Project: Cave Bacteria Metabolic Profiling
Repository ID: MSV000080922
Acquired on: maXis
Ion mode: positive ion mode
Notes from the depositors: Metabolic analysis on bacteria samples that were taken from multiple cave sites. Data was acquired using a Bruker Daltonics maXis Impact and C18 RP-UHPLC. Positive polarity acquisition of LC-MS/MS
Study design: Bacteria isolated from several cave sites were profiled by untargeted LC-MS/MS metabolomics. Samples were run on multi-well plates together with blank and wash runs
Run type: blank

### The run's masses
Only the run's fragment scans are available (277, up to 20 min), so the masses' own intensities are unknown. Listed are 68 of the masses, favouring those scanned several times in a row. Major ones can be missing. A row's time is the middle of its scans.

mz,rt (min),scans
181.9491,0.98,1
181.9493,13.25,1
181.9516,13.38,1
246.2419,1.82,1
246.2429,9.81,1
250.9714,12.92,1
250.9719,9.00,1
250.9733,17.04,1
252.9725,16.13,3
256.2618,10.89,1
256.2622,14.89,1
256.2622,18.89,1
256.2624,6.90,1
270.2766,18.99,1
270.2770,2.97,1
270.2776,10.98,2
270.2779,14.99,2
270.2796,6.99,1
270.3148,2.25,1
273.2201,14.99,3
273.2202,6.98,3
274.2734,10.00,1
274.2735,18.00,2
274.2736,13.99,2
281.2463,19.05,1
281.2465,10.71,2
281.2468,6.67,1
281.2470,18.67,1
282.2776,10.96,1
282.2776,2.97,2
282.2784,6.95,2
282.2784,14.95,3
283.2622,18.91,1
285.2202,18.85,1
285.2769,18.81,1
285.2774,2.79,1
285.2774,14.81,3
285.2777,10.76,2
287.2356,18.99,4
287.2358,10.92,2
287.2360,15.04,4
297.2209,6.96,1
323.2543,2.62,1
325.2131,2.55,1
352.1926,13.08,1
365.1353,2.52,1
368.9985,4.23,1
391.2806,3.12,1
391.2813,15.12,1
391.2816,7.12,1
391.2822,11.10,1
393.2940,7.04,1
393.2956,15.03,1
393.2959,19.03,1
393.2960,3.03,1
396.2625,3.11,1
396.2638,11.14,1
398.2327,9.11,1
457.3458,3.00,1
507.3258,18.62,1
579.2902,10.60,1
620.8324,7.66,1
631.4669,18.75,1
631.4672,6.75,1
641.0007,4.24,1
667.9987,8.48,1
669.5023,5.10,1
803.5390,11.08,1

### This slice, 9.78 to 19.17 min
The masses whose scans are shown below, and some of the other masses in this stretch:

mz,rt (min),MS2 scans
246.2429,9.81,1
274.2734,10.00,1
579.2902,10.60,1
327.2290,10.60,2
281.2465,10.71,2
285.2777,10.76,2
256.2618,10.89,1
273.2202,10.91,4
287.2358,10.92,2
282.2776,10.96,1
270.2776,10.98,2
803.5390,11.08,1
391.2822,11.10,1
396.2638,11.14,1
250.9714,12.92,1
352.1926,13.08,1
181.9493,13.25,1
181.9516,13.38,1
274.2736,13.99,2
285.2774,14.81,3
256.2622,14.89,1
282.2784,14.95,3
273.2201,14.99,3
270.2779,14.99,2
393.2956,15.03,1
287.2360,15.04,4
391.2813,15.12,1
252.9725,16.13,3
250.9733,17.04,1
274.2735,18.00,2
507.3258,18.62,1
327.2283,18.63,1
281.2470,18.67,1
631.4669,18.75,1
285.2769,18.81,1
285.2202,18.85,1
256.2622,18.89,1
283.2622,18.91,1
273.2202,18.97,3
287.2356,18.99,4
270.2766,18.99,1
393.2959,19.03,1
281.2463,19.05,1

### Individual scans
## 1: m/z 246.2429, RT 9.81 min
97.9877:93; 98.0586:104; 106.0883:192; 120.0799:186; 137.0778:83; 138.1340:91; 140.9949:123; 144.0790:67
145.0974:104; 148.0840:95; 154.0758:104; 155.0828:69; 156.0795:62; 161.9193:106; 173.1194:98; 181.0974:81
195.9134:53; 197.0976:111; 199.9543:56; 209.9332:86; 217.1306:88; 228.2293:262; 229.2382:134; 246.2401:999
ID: Tentative composition C14H32NO2+. This scan alone may not settle the call.

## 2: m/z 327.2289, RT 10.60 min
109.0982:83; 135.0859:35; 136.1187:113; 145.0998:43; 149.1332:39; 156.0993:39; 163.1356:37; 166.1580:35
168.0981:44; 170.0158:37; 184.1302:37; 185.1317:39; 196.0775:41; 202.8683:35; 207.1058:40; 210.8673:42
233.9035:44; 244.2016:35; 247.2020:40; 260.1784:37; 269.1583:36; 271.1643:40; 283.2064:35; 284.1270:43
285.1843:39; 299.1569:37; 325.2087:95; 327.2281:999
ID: Neutral losses: C3H6 to 285.1843, C4H8 to 271.1643. The ion is C20H32NaO2+. This ion alone may not settle the call.

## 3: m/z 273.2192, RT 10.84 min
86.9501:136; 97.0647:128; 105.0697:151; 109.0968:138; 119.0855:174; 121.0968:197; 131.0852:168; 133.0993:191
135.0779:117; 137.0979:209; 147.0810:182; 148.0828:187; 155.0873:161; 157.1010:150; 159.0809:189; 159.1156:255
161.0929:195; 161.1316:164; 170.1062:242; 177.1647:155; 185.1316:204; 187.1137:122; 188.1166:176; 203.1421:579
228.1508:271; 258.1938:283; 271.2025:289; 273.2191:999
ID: The ion is C19H29O+. This scan alone may not settle the call.

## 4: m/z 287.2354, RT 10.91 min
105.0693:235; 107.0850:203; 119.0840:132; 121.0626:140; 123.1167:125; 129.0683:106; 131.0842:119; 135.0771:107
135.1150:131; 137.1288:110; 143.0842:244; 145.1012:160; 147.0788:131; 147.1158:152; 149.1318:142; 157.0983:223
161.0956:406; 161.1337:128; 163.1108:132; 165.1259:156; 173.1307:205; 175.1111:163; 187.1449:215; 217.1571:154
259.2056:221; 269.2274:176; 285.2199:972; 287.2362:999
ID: Neutral losses: H2O to 269.2274, C2H4 to 259.2056. The ion is C20H31O+.

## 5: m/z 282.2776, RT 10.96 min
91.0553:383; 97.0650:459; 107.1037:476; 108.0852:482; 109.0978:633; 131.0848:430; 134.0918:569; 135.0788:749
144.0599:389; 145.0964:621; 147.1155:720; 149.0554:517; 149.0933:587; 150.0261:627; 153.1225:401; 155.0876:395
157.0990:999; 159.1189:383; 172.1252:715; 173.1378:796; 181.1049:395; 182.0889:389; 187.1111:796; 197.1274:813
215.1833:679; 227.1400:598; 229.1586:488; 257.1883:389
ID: Tentative composition C18H36NO+. This scan alone may not settle the call. Some main peaks are unassigned, so the spectrum may be mixed.

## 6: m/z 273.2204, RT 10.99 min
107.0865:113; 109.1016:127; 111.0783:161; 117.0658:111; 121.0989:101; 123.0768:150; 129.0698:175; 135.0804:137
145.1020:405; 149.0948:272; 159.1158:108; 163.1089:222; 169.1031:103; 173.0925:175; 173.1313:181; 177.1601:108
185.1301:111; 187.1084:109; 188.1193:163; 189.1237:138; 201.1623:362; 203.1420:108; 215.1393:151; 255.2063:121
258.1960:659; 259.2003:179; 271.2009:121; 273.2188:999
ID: The ion is C19H29O+.
Ranked candidates for C19H28O [M+H]+:
  5a-Androst-3-en-17-one, CC12CCC3C(CCC4C=CCCC43C)C1CCC2=O: 7%
  CC1=CCC2C3CCC4CC(=O)CC4(C)C3CCC12C: 4%
  CC12CCCC1C1CC=C3CCCCC3(C)C1C(=O)C2: 4%
  CC12CCC3C(CC=C4CCCCC43C)C1CCC2=O: 3%
  something else: 82%

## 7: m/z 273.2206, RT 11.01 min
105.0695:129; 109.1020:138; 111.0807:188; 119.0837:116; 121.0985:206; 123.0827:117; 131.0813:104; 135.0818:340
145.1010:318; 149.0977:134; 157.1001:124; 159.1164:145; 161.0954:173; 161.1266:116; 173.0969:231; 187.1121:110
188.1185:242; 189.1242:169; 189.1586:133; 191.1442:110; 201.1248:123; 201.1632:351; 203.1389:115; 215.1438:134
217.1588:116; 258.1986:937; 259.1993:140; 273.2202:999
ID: The ion is C19H29O+.

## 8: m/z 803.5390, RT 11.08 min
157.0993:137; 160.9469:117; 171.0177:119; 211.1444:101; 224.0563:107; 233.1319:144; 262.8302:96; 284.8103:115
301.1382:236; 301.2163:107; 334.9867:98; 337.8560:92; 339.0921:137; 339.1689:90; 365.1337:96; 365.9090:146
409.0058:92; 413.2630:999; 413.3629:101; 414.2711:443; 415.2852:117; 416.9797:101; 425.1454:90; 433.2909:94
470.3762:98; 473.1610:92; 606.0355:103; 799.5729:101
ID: Tentative composition C48H76NaO8+. This scan alone may not settle the call.

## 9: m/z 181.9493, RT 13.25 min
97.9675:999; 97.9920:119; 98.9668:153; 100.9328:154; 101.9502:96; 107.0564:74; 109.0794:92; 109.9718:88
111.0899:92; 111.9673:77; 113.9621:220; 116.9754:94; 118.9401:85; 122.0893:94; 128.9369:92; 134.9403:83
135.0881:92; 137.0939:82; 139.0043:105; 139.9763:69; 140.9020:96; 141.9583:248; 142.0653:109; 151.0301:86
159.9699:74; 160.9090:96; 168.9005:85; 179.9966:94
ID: Likely inorganic or metal-containing ion. This scan alone may not settle the call.

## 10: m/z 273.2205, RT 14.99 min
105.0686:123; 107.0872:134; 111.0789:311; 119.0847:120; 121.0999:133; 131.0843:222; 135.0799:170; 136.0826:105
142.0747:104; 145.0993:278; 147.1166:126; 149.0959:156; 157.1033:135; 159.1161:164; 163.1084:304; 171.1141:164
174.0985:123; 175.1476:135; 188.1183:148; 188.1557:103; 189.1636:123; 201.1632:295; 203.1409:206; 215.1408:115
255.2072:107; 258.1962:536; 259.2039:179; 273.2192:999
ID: The ion is C19H29O+.

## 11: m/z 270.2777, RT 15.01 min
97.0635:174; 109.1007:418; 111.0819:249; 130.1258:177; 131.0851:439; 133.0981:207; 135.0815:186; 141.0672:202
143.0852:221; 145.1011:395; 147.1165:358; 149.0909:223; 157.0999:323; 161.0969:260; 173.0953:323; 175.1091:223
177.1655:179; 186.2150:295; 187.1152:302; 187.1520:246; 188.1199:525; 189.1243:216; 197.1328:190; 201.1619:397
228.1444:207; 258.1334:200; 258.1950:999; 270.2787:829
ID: Unknown.

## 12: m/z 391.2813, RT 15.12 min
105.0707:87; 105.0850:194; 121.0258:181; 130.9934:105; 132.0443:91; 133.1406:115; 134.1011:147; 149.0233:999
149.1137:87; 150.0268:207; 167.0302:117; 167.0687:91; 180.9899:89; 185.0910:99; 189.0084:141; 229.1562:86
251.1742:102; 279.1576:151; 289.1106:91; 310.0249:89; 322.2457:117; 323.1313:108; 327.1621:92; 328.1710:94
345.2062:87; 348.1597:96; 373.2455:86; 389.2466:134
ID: Tentative composition C24H39O4+. This scan alone may not settle the call. Some main peaks are unassigned, so the spectrum may be mixed.

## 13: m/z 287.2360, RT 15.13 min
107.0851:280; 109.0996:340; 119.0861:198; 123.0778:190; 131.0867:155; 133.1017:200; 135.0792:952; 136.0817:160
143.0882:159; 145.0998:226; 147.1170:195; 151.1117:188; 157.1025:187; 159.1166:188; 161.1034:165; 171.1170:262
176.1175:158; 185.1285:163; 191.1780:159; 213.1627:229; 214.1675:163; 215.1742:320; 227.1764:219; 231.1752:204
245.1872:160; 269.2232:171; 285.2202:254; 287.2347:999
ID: The ion is C20H31O+.
Ranked candidates for C20H30O [M+H]+:
  CC(=O)C1=C2CC(C)=CC3C(C(C)C)CCC3(C)C2CC1: 7%
  CC(C)=CCCC(C)C1CCC(C)C23C(=O)C=C(C)C2C13: 4%
  something else: 89%

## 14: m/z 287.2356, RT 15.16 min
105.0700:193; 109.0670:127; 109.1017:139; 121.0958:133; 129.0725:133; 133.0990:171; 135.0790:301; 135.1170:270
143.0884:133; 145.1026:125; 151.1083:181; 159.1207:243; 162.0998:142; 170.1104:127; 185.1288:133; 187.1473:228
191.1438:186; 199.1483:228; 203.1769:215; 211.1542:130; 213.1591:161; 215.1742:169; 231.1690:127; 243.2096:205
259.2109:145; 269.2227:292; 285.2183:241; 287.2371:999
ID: The ion is C20H31O+.

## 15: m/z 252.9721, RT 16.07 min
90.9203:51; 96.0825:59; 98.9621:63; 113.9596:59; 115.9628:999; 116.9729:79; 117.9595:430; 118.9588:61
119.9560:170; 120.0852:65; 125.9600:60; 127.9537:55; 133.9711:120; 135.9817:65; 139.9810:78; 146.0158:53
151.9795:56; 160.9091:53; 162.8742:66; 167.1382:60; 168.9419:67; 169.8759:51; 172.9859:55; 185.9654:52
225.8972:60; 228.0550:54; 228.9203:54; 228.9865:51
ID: Likely inorganic or metal-containing ion. This scan alone may not settle the call.

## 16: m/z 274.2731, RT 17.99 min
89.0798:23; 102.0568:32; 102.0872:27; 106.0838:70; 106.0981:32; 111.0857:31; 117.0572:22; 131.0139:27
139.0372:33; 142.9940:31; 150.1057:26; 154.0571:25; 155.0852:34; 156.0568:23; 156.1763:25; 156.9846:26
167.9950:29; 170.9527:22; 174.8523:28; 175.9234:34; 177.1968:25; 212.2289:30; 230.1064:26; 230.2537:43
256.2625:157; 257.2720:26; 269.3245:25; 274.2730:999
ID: Neutral losses: H2O to 256.2625. Tentative composition C16H36NO2+.

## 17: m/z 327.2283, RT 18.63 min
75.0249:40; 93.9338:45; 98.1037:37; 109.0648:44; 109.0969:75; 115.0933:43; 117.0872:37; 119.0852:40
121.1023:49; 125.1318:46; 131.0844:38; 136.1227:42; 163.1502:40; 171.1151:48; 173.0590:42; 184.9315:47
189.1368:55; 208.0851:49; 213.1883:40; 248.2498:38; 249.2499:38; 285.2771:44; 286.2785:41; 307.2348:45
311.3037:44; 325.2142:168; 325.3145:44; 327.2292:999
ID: The ion is C20H32NaO2+. This ion alone may not settle the call.

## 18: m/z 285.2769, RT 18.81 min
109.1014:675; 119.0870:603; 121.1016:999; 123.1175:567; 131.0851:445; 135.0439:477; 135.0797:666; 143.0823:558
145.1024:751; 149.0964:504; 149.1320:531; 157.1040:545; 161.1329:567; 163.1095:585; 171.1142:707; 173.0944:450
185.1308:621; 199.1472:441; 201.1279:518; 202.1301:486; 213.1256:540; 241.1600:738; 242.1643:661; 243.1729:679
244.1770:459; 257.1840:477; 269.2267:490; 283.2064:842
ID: Tentative composition C18H37O2+. This scan alone may not settle the call. Some main peaks are unassigned, so the spectrum may be mixed.

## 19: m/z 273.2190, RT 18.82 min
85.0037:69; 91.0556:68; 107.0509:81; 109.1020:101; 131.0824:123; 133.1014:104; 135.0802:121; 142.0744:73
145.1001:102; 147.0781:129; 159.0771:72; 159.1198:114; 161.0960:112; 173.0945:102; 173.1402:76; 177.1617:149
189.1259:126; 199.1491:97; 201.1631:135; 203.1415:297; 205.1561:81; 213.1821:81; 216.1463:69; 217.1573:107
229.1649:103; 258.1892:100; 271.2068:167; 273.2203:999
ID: Neutral losses: C4H8 to 217.1573, C5H8 to 205.1561. Tentative composition C19H29O+. This scan alone may not settle the call.

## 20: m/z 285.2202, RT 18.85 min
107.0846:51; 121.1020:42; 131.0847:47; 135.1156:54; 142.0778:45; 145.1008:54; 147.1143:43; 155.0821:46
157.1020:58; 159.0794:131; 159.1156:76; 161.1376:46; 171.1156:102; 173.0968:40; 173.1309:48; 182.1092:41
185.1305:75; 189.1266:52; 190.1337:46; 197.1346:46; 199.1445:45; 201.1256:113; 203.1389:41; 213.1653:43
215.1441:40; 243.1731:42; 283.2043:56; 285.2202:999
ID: Neutral losses: C3H6 to 243.1731. Tentative composition C20H29O+.
Ranked candidates for C20H28O [M+H]+:
  3,4-didehydro retinol, CC(C=CC1=C(C)C=CCC1(C)C)=CC=CC(C)=CCO: 18%
  Dehydroabietal, CC(C)c1ccc2c(c1)CCC1C(C)(C=O)CCCC21C: 6%
  something else: 76%

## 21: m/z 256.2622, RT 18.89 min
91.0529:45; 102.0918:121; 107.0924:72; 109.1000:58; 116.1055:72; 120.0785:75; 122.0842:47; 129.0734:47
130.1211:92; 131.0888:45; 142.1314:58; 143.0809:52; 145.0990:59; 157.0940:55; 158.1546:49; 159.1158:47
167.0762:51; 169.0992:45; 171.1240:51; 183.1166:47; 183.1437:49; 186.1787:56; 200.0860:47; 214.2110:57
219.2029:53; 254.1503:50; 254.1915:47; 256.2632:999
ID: Tentative composition C16H34NO+.

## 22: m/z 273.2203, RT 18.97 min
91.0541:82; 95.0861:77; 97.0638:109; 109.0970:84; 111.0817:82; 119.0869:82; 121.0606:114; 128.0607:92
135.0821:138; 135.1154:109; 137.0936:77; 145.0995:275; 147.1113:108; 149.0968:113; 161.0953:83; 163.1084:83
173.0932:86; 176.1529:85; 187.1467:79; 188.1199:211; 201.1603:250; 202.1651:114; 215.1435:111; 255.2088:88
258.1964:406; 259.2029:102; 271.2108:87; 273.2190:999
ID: The ion is C19H29O+.

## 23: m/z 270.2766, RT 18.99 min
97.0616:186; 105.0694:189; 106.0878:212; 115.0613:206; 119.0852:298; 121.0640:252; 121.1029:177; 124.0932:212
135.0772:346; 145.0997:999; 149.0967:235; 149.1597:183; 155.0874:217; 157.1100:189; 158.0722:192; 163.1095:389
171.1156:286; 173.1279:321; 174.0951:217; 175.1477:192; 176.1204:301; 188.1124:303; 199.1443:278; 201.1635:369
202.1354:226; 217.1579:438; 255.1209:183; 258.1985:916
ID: No annotation.

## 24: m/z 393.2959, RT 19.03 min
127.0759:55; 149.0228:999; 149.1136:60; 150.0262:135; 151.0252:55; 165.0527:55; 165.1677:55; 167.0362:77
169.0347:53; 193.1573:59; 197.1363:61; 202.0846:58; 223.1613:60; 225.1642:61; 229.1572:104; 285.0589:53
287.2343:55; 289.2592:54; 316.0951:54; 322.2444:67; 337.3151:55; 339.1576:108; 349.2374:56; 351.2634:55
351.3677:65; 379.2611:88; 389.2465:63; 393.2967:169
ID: Tentative composition C22H42NaO4+. This scan alone may not settle the call.

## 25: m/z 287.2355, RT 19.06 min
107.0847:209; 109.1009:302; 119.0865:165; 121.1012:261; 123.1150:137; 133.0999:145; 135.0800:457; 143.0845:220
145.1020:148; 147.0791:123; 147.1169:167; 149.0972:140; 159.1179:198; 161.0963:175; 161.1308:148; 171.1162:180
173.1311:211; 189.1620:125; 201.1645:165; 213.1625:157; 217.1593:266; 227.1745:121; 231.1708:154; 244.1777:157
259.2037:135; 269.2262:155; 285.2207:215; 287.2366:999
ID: The ion is C20H31O+.

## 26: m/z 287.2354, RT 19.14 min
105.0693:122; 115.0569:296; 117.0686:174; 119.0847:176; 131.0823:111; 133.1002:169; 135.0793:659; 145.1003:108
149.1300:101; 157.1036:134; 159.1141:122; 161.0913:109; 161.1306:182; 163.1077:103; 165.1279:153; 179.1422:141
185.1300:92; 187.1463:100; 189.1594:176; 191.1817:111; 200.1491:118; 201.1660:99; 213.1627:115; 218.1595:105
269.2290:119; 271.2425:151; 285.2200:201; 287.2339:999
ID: Tentative composition C20H31O+.

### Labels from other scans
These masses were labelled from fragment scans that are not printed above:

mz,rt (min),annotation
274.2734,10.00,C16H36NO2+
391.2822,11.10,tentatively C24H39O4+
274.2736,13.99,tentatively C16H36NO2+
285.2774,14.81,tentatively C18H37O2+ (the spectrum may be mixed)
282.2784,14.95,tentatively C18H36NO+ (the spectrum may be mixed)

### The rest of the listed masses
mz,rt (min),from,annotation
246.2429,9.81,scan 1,tentatively C14H32NO2+
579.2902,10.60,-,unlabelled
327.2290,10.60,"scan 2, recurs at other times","probably C20H32NaO2+ (perhaps background, or a peak's tail)"
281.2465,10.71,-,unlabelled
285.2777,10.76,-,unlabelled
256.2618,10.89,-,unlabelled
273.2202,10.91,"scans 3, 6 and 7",probably C19H29O+
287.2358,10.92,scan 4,C20H31O+
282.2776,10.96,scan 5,tentatively C18H36NO+ (the spectrum may be mixed)
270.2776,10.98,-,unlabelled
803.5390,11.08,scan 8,tentatively C48H76NaO8+
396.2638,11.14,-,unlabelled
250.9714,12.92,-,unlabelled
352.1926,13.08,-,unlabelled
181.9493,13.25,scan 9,probably an inorganic or metal-containing ion
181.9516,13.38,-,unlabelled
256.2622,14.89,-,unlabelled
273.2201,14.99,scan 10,C19H29O+
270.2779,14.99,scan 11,unlabelled
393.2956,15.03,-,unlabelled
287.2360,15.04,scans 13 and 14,C20H31O+
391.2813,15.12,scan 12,tentatively C24H39O4+ (the spectrum may be mixed)
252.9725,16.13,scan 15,probably an inorganic or metal-containing ion
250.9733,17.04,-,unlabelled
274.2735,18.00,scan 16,tentatively C16H36NO2+
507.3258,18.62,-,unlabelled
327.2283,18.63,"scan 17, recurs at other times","probably C20H32NaO2+ (perhaps background, or a peak's tail)"
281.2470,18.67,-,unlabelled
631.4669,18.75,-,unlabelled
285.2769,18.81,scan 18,tentatively C18H37O2+ (the spectrum may be mixed)
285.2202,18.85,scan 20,tentatively C20H29O+
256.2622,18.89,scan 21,tentatively C16H34NO+
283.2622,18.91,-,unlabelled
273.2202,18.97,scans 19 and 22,tentatively C19H29O+
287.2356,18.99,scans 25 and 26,C20H31O+
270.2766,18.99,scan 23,unlabelled
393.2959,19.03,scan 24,tentatively C22H42NaO4+
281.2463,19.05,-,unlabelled